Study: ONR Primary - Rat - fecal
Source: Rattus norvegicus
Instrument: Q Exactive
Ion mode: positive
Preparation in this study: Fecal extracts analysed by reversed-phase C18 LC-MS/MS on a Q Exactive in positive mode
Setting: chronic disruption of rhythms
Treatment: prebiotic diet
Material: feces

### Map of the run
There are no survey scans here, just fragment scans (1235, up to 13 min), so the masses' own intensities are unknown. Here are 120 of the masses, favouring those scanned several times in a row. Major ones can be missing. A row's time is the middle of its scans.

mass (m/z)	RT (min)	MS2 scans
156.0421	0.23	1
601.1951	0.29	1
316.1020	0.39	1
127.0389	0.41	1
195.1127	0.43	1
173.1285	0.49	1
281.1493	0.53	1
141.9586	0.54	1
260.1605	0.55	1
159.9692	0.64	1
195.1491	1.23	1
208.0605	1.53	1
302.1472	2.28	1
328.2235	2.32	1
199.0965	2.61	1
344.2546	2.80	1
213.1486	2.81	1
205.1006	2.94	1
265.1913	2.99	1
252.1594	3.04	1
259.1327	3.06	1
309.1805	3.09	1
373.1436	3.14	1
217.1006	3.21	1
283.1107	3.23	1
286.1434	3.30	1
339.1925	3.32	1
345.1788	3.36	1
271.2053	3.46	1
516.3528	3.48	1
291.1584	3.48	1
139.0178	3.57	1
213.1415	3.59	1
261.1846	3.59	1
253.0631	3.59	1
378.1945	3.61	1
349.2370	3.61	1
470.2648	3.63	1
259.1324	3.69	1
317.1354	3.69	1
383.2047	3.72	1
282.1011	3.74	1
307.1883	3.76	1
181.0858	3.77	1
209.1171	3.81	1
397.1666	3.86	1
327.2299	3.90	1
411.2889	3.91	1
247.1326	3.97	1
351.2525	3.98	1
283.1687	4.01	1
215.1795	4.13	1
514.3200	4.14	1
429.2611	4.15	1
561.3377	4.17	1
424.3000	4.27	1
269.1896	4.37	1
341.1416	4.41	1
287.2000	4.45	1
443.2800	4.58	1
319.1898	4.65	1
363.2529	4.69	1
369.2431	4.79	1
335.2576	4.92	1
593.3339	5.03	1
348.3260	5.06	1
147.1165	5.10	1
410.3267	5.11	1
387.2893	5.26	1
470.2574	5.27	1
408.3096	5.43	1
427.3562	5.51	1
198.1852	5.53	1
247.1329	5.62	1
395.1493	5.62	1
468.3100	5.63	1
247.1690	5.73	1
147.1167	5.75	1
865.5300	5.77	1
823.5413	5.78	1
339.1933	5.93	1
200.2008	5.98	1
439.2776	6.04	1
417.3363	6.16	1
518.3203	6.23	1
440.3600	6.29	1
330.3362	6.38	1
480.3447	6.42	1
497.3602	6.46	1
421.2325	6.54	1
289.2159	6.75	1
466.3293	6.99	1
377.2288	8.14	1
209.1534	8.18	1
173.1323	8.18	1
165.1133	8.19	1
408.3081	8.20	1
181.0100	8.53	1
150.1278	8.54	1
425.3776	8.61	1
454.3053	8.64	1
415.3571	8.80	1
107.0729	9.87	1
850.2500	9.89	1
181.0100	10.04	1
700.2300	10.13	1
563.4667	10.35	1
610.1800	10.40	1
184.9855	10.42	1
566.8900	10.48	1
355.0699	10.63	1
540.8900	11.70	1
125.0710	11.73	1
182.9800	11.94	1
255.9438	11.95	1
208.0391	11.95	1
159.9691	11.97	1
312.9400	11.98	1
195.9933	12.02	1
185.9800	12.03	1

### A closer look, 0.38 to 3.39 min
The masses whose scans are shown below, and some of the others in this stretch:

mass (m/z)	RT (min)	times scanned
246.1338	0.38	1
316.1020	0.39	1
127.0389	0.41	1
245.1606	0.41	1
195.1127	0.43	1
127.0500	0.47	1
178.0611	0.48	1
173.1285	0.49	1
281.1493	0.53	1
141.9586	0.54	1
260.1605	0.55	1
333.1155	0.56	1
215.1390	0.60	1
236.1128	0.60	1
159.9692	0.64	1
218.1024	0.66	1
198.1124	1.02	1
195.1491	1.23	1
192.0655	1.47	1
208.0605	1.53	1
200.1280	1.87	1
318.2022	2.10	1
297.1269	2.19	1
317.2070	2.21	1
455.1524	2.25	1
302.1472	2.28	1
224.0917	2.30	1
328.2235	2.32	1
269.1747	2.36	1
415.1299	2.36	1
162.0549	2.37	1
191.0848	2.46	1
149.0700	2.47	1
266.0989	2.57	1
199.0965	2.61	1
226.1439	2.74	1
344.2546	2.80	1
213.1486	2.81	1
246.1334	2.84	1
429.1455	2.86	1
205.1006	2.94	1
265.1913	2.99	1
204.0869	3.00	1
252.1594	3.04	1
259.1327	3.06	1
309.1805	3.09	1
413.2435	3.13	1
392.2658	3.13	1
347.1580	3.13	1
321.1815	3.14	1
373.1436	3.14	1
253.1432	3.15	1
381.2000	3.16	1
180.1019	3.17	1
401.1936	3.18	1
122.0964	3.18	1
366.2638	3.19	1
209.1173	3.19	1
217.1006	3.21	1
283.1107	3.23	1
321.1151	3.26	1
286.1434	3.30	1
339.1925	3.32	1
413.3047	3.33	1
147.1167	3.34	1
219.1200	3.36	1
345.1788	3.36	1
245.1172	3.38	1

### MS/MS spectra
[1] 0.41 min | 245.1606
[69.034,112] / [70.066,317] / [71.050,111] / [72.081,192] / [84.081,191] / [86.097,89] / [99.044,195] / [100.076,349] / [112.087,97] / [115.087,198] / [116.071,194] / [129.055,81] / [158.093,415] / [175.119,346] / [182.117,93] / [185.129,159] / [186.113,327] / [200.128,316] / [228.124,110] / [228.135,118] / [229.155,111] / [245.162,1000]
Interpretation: [M+H]+ of C10H20N4O3. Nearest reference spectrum C4:0 N-Acyl Arginine, N(C(=O)CCC)C(CCCN=C(N)N)C(=O)O; the fit is partial, so an isomer is as likely.
Peaks:
  70.066 = C4H8N+
  71.050 = C4H7O+
  72.081 = C4H10N+
  100.076 = C5H10NO+
  112.087 = C5H10N3+
  115.087 = C5H11N2O+
  116.071 = C5H10NO2+
  158.093 = C6H12N3O2+ loss of C4H9NO
  175.119 = C6H15N4O2+ loss of C4H6O
  185.129 = C9H17N2O2+ loss of CH4N2O
  186.113 = C9H16NO3+ loss of CH5N3
  228.135 = C10H18N3O3+ loss of NH3
  245.162 = C10H21N4O3+ precursor

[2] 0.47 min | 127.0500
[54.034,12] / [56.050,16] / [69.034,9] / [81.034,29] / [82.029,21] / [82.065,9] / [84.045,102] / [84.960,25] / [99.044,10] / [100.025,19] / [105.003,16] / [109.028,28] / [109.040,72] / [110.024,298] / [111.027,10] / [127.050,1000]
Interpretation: Putatively Thymine (C5H6N2O2, [M+H]+): Cc1c[nH]c(=O)[nH]c1=O. Class: Diazines.
Peaks:
  54.034 = C3H4N+ loss of C2H3NO2
  56.050 = C3H6N+ loss of C2HNO2
  82.029 = C4H4NO+ loss of CH3NO
  84.045 = C4H6NO+ loss of HNCO
  109.040 = C5H5N2O+ loss of H2O
  110.024 = C5H4NO2+ loss of NH3
  127.050 = C5H7N2O2+ precursor

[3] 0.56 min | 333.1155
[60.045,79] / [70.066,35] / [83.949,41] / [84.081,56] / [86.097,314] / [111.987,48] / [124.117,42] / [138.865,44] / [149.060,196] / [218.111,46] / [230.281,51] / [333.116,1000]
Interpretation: Small ions: 86.097 C5H12N+, 84.081 C5H10N+, 70.066 C4H8N+, 60.045 C2H6NO+.

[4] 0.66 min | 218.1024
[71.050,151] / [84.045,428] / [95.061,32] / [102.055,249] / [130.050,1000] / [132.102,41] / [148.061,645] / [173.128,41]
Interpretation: C9H16NO5+; most likely C9H15NO5 as [M+H]+. No structure assigned. Class: Carboxylic acids and derivatives.
Peaks:
  71.050 = C4H7O+
  84.045 = C4H6NO+
  102.055 = C4H8NO2+
  130.050 = C5H8NO3+ loss of C4H8O2
  132.102 = C6H14NO2+ loss of C3H2O3
  148.061 = C5H10NO4+ loss of C4H6O
Structure candidates for C9H15NO5 [M+H]+, most likely first:
  2-(butanoylamino)pentanedioic acid, CCCC(=O)NC(CCC(=O)O)C(=O)O, p=44%
  something else, p=56%

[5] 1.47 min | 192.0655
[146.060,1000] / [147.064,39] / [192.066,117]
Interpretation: C10H10NO3+; most likely C10H9NO3 as [M+H]+. No structure assigned.
Peaks:
  146.060 = C9H8NO+ loss of CH2O2
  192.066 = C10H10NO3+ precursor
Structure candidates for C10H9NO3 [M+H]+, most likely first:
  (2-oxo-2,3-dihydro-1H-indol-3-yl)acetic acid, O=C(O)CC1C(O)=Nc2ccccc21, p=22%
  3-oxo-2,4-dihydro-1H-quinoline-2-carboxylic acid, O=C(O)C1Nc2ccccc2CC1=O, p=6%
  2-oxo-1,2,3,4-tetrahydroquinoline-4-carboxylic acid, O=C(O)C1CC(O)=Nc2ccccc21, p=3%
  5-hydroxyindole-3-acetic acid, O=C(O)Cc1c[nH]c2ccc(O)cc12, p=3%
  something else, p=66%

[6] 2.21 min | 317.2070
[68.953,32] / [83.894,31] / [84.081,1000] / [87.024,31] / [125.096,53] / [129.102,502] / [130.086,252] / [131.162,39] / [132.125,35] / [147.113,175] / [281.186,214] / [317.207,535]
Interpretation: C15H29N2O5+; most likely C15H28N2O5 as [M+H]+. No structure assigned. Class: Carboxylic acids and derivatives.
Peaks:
  84.081 = C5H10N+
  125.096 = C8H13O+
  129.102 = C6H13N2O+
  130.086 = C6H12NO2+
  147.113 = C6H15N2O2+
  281.186 = C15H25N2O3+ loss of 2 H2O
  317.207 = C15H29N2O5+ precursor
Structure candidates for C15H28N2O5 [M+H]+, most likely first:
  9-[[(1S)-5-amino-1-carboxypentyl]amino]-9-oxononanoic acid, NCCCCC(NC(=O)CCCCCCCC(=O)O)C(=O)O (in silico), p=17%
  9-[[(5S)-5-amino-5-carboxypentyl]amino]-9-oxononanoic acid, NC(CCCCNC(=O)CCCCCCCC(=O)O)C(=O)O, p=11%
  something else, p=72%

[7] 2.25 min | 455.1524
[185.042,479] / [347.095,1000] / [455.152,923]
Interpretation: C19H28NaO11+; most likely C19H28O11 as [M+Na]+. No structure assigned.
Peaks:
  185.042 = C6H10NaO5+
  347.095 = C12H20NaO10+
  455.152 = C19H28NaO11+ precursor
Structure candidates for C19H28O11 [M+Na]+, most likely first:
  Cc1ccc(OC2OC(CO)C(O)C(O)C2OC2OC(CO)C(O)C(O)C2O)cc1 (in silico), p=11%
  OCC1OC(OC2C(CO)OC(OCc3ccccc3)C(O)C2O)C(O)C(O)C1O, p=5%
  something else, p=84%

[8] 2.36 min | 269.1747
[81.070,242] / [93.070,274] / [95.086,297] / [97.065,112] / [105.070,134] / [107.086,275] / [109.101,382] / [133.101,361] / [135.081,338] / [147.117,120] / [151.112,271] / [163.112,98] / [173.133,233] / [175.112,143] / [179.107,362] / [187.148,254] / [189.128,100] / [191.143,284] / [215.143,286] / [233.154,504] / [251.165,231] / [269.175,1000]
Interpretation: C15H25O4+; most likely C15H24O4 as [M+H]+. No structure assigned.
Peaks:
  81.070 = C6H9+
  93.070 = C7H9+
  95.086 = C7H11+
  97.065 = C6H9O+
  105.070 = C8H9+
  107.086 = C8H11+
  109.101 = C8H13+
  133.101 = C10H13+
  135.081 = C9H11O+
  147.117 = C11H15+
  151.112 = C10H15O+
  163.112 = C11H15O+
  173.133 = C13H17+
  175.112 = C12H15O+
  179.107 = C11H15O2+ loss of C4H10O2
  187.148 = C14H19+
  189.128 = C13H17O+
  191.143 = C13H19O+ loss of C2H6O3
  215.143 = C15H19O+ loss of 3 H2O
  233.154 = C15H21O2+ loss of 2 H2O
  251.165 = C15H23O3+ loss of H2O
  269.175 = C15H25O4+ precursor
Structure candidates for C15H24O4 [M+H]+, most likely first:
  Deoxydihydro-artemisinin, CC1CCC2C(C)C(O)OC3OC4(C)CCC1C32O4, p=10%
  CC1CCC2C(C)COC3OC4(C)CCC1C32OO4, p=3%
  something else, p=87%

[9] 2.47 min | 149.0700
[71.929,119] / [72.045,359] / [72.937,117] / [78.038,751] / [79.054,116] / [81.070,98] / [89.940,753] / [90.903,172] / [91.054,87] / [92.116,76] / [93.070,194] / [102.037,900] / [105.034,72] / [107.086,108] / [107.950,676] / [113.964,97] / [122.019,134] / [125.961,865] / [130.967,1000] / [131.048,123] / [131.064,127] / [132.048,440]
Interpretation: Small ions: 93.070 C7H9+, 91.054 C7H7+, 81.070 C6H9+, 79.054 C6H7+, 72.045 C3H6NO+.

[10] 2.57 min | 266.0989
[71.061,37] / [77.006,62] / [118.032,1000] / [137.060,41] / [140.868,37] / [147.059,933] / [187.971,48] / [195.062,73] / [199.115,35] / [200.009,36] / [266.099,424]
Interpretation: C9H20N3O2S2+; most likely C9H19N3O2S2 as [M+H]+. No structure assigned. Class: Carboxylic acids and derivatives.
Peaks:
  77.006 = C2H5OS+
  118.032 = C4H8NOS+
  137.060 = C8H9O2+
  147.059 = C5H11N2OS+
  195.062 = C6H15N2OS2+ loss of C3H5NO
  266.099 = C9H20N3O2S2+ precursor
Structure candidates for C9H19N3O2S2 [M+H]+, most likely first:
  CC(=O)NCCSSCCNC(=O)CCN (in silico), p=21%
  something else, p=79%

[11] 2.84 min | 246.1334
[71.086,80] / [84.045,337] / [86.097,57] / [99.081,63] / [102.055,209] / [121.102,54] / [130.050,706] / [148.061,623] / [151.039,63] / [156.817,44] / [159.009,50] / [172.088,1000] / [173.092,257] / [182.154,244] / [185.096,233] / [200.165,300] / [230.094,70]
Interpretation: C11H20NO5+; most likely C11H19NO5 as [M+H]+. No structure assigned.

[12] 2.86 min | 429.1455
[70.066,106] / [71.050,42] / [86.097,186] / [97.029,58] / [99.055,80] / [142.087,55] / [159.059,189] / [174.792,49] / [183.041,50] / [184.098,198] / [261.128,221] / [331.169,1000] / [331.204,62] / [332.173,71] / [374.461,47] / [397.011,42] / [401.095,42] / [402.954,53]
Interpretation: C15H30N2O8PS+; most likely C15H29N2O8PS as [M+H]+. No structure assigned. Class: Carboxylic acids and derivatives.
Peaks:
  70.066 = C4H8N+
  71.050 = C4H7O+
  86.097 = C5H12N+
  97.029 = C5H5O2+
  99.055 = C4H7N2O+
  142.087 = C7H12NO2+
  159.059 = C6H11N2OS+
  183.041 = C5H12O5P+
  184.098 = C9H14NO3+
  261.128 = C11H21N2O3S+
  331.169 = C15H27N2O4S+ loss of H3PO4
Structure candidates for C15H29N2O8PS [M+H]+, most likely first:
  butanoyl-4'-phosphopantetheine, CCCC(=O)SCCNC(=O)CCNC(=O)C(O)C(C)(C)COP(=O)(O)O, p=48%
  something else, p=52%

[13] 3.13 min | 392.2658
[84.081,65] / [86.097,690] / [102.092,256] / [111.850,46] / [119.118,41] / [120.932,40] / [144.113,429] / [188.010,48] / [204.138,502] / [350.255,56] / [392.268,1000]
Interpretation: C20H34N5O3+; most likely C20H33N5O3 as [M+H]+. No structure assigned.
Peaks:
  84.081 = C5H10N+
  86.097 = C5H12N+
  102.092 = C5H12NO+
  119.118 = C5H15N2O+
  144.113 = C6H14N3O+
  204.138 = C13H18NO+
  350.255 = C18H32N5O2+ loss of C2H2O
  392.268 = C20H34N5O3+ precursor

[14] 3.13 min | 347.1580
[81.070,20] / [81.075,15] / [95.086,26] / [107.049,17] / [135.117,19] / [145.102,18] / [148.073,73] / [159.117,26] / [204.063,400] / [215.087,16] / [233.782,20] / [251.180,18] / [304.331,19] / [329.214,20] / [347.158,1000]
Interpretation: Ion formula probably C16H24N2NaO5+. This scan alone may not settle the call.
Peaks:
  81.070 = C6H9+
  95.086 = C7H11+
  107.049 = C7H7O+
  135.117 = C10H15+
  145.102 = C11H13+
  148.073 = C7H11NNaO+
  159.117 = C12H15+
  204.063 = C9H11NNaO3+
  347.158 = C16H24N2NaO5+ precursor

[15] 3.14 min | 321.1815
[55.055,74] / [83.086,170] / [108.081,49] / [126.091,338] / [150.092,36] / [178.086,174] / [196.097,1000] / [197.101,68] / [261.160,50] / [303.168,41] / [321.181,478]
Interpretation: Ion formula probably C17H25N2O4+.
Peaks:
  55.055 = C4H7+
  83.086 = C6H11+
  108.081 = C7H10N+
  126.091 = C7H12NO+
  178.086 = C10H12NO2+
  196.097 = C10H14NO3+
  261.160 = C15H21N2O2+ loss of C2H4O2
  321.181 = C17H25N2O4+ precursor

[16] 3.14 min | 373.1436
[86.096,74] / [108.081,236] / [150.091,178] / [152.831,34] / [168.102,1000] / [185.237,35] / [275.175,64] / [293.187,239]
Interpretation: Precursor loses SO3 to 293.187. Small ions: 150.091 C9H12NO+, 108.081 C7H10N+, 86.096 C5H12N+. Tentative formulas, best first: C16H25N2O6S+, score 0.12.

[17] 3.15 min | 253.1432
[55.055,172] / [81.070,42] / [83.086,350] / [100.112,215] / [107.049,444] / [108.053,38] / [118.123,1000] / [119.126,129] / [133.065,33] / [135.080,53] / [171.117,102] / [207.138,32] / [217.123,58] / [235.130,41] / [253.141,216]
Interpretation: Ion formula C14H21O4+; adduct and structure open. This scan alone may not settle the call.

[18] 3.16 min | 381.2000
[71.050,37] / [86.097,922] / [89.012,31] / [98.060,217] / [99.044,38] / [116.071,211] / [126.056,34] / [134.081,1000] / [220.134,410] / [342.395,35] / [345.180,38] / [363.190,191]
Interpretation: Precursor loses H2O to 363.190. Small ions: 134.081 C5H12NO3+, 116.071 C5H10NO2+, 98.060 C5H8NO+, 86.097 C5H12N+. Tentative formulas, best first: C17H30N2NaO6+, score 0.14.

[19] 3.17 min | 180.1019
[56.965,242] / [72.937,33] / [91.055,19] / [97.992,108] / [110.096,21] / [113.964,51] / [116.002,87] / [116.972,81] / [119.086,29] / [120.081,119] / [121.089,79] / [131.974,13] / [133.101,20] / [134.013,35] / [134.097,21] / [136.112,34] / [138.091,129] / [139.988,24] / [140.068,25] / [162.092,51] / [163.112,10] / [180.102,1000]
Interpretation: Ion formula C10H14NO2+; adduct and structure open. This scan alone may not settle the call.

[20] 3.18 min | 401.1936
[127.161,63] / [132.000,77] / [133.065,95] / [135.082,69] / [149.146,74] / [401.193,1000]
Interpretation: Ion formula probably C21H30NaO6+. This scan alone may not settle the call.

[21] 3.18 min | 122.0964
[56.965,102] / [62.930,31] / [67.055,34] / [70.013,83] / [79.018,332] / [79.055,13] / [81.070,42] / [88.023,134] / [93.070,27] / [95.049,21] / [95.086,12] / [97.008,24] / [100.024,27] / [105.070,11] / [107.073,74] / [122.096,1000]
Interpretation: C8H12N+; most likely C8H11N as [M+H]+. No structure assigned.

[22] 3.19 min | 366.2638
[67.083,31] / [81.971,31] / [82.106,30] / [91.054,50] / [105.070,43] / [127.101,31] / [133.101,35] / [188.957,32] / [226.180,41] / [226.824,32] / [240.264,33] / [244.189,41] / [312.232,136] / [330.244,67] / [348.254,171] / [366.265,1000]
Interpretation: C21H36NO4+; most likely C21H35NO4 as [M+H]+. No structure assigned.
Peaks:
  91.054 = C7H7+
  105.070 = C8H9+
  133.101 = C10H13+
  226.180 = C13H24NO2+
  312.232 = C21H30NO+ loss of 3 H2O
  330.244 = C21H32NO2+ loss of 2 H2O
  348.254 = C21H34NO3+ loss of H2O
  366.265 = C21H36NO4+ precursor

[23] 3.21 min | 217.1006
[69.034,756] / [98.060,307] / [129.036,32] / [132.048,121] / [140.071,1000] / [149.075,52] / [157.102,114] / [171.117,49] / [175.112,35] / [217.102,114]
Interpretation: C9H17N2O2S+; most likely C9H16N2O2S as [M+H]+. No structure assigned. Class: Carboxylic acids and derivatives.
Peaks:
  69.034 = C4H5O+
  98.060 = C5H8NO+
  132.048 = C5H10NOS+ loss of C4H7NO
  140.071 = C7H10NO2+ loss of C2H7NS
  149.075 = C5H13N2OS+ loss of C4H4O
  217.102 = C9H17N2O2S+ precursor

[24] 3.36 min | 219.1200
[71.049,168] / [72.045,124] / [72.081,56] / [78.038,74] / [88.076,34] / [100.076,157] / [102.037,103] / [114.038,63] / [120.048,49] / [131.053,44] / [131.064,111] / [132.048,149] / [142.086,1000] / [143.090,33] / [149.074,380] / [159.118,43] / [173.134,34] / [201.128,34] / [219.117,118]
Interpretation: Small ions: 142.086 C7H12NO2+, 100.076 C5H10NO+, 72.045 C3H6NO+.

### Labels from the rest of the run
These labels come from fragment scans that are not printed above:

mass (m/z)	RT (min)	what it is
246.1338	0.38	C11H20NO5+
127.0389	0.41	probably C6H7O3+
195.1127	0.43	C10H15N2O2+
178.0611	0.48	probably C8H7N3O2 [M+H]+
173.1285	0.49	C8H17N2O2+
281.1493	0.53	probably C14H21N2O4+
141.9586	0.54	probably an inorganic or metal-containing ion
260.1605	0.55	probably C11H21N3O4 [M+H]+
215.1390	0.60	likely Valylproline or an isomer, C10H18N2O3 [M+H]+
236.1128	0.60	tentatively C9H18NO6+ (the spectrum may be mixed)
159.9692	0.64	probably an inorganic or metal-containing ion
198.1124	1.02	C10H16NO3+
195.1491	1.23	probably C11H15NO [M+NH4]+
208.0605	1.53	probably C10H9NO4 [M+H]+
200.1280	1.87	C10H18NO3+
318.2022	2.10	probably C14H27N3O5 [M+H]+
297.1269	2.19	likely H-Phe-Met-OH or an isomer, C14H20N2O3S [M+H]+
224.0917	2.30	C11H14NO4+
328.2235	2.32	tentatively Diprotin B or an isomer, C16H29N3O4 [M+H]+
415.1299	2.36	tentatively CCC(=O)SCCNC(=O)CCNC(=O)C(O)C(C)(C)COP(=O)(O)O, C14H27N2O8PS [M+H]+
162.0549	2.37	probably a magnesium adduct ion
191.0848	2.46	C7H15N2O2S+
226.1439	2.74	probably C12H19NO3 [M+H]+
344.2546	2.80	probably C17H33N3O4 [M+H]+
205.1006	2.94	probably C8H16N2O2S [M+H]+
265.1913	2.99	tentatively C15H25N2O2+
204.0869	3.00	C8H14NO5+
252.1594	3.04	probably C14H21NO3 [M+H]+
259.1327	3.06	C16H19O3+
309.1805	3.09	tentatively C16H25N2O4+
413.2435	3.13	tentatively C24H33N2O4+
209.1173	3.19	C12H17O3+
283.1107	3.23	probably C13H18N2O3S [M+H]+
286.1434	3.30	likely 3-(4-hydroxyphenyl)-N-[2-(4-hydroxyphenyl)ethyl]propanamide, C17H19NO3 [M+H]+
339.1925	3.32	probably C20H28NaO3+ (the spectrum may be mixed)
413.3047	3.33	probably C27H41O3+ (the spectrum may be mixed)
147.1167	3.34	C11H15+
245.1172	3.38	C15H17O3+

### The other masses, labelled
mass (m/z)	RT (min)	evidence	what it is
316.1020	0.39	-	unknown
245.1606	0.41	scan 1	tentatively C4:0 N-Acyl Arginine or an isomer, C10H20N4O3 [M+H]+
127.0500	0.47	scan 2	putatively Thymine, C5H6N2O2 [M+H]+
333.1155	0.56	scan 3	unknown
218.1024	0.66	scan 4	probably C9H15NO5 [M+H]+
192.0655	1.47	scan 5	probably C10H9NO3 [M+H]+
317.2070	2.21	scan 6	probably C15H28N2O5 [M+H]+
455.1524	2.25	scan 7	probably C19H28O11 [M+Na]+
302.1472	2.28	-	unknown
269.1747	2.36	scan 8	probably C15H24O4 [M+H]+
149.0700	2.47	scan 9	unknown
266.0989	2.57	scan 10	probably C9H19N3O2S2 [M+H]+
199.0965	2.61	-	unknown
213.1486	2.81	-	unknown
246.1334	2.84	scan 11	probably C11H19NO5 [M+H]+
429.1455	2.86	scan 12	probably C15H29N2O8PS [M+H]+
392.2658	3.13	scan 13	probably C20H33N5O3 [M+H]+
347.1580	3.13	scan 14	tentatively C16H24N2NaO5+
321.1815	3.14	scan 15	tentatively C17H25N2O4+
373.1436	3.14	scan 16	unknown
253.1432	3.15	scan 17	probably C14H21O4+
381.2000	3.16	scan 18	unknown
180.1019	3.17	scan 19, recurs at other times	probably C10H14NO2+ (perhaps background, or a peak's tail)
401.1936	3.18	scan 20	tentatively C21H30NaO6+
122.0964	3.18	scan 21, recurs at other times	probably C8H11N [M+H]+ (perhaps background, or a peak's tail)
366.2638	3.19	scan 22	probably C21H35NO4 [M+H]+
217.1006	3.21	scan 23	probably C9H16N2O2S [M+H]+
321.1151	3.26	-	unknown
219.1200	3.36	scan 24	unknown
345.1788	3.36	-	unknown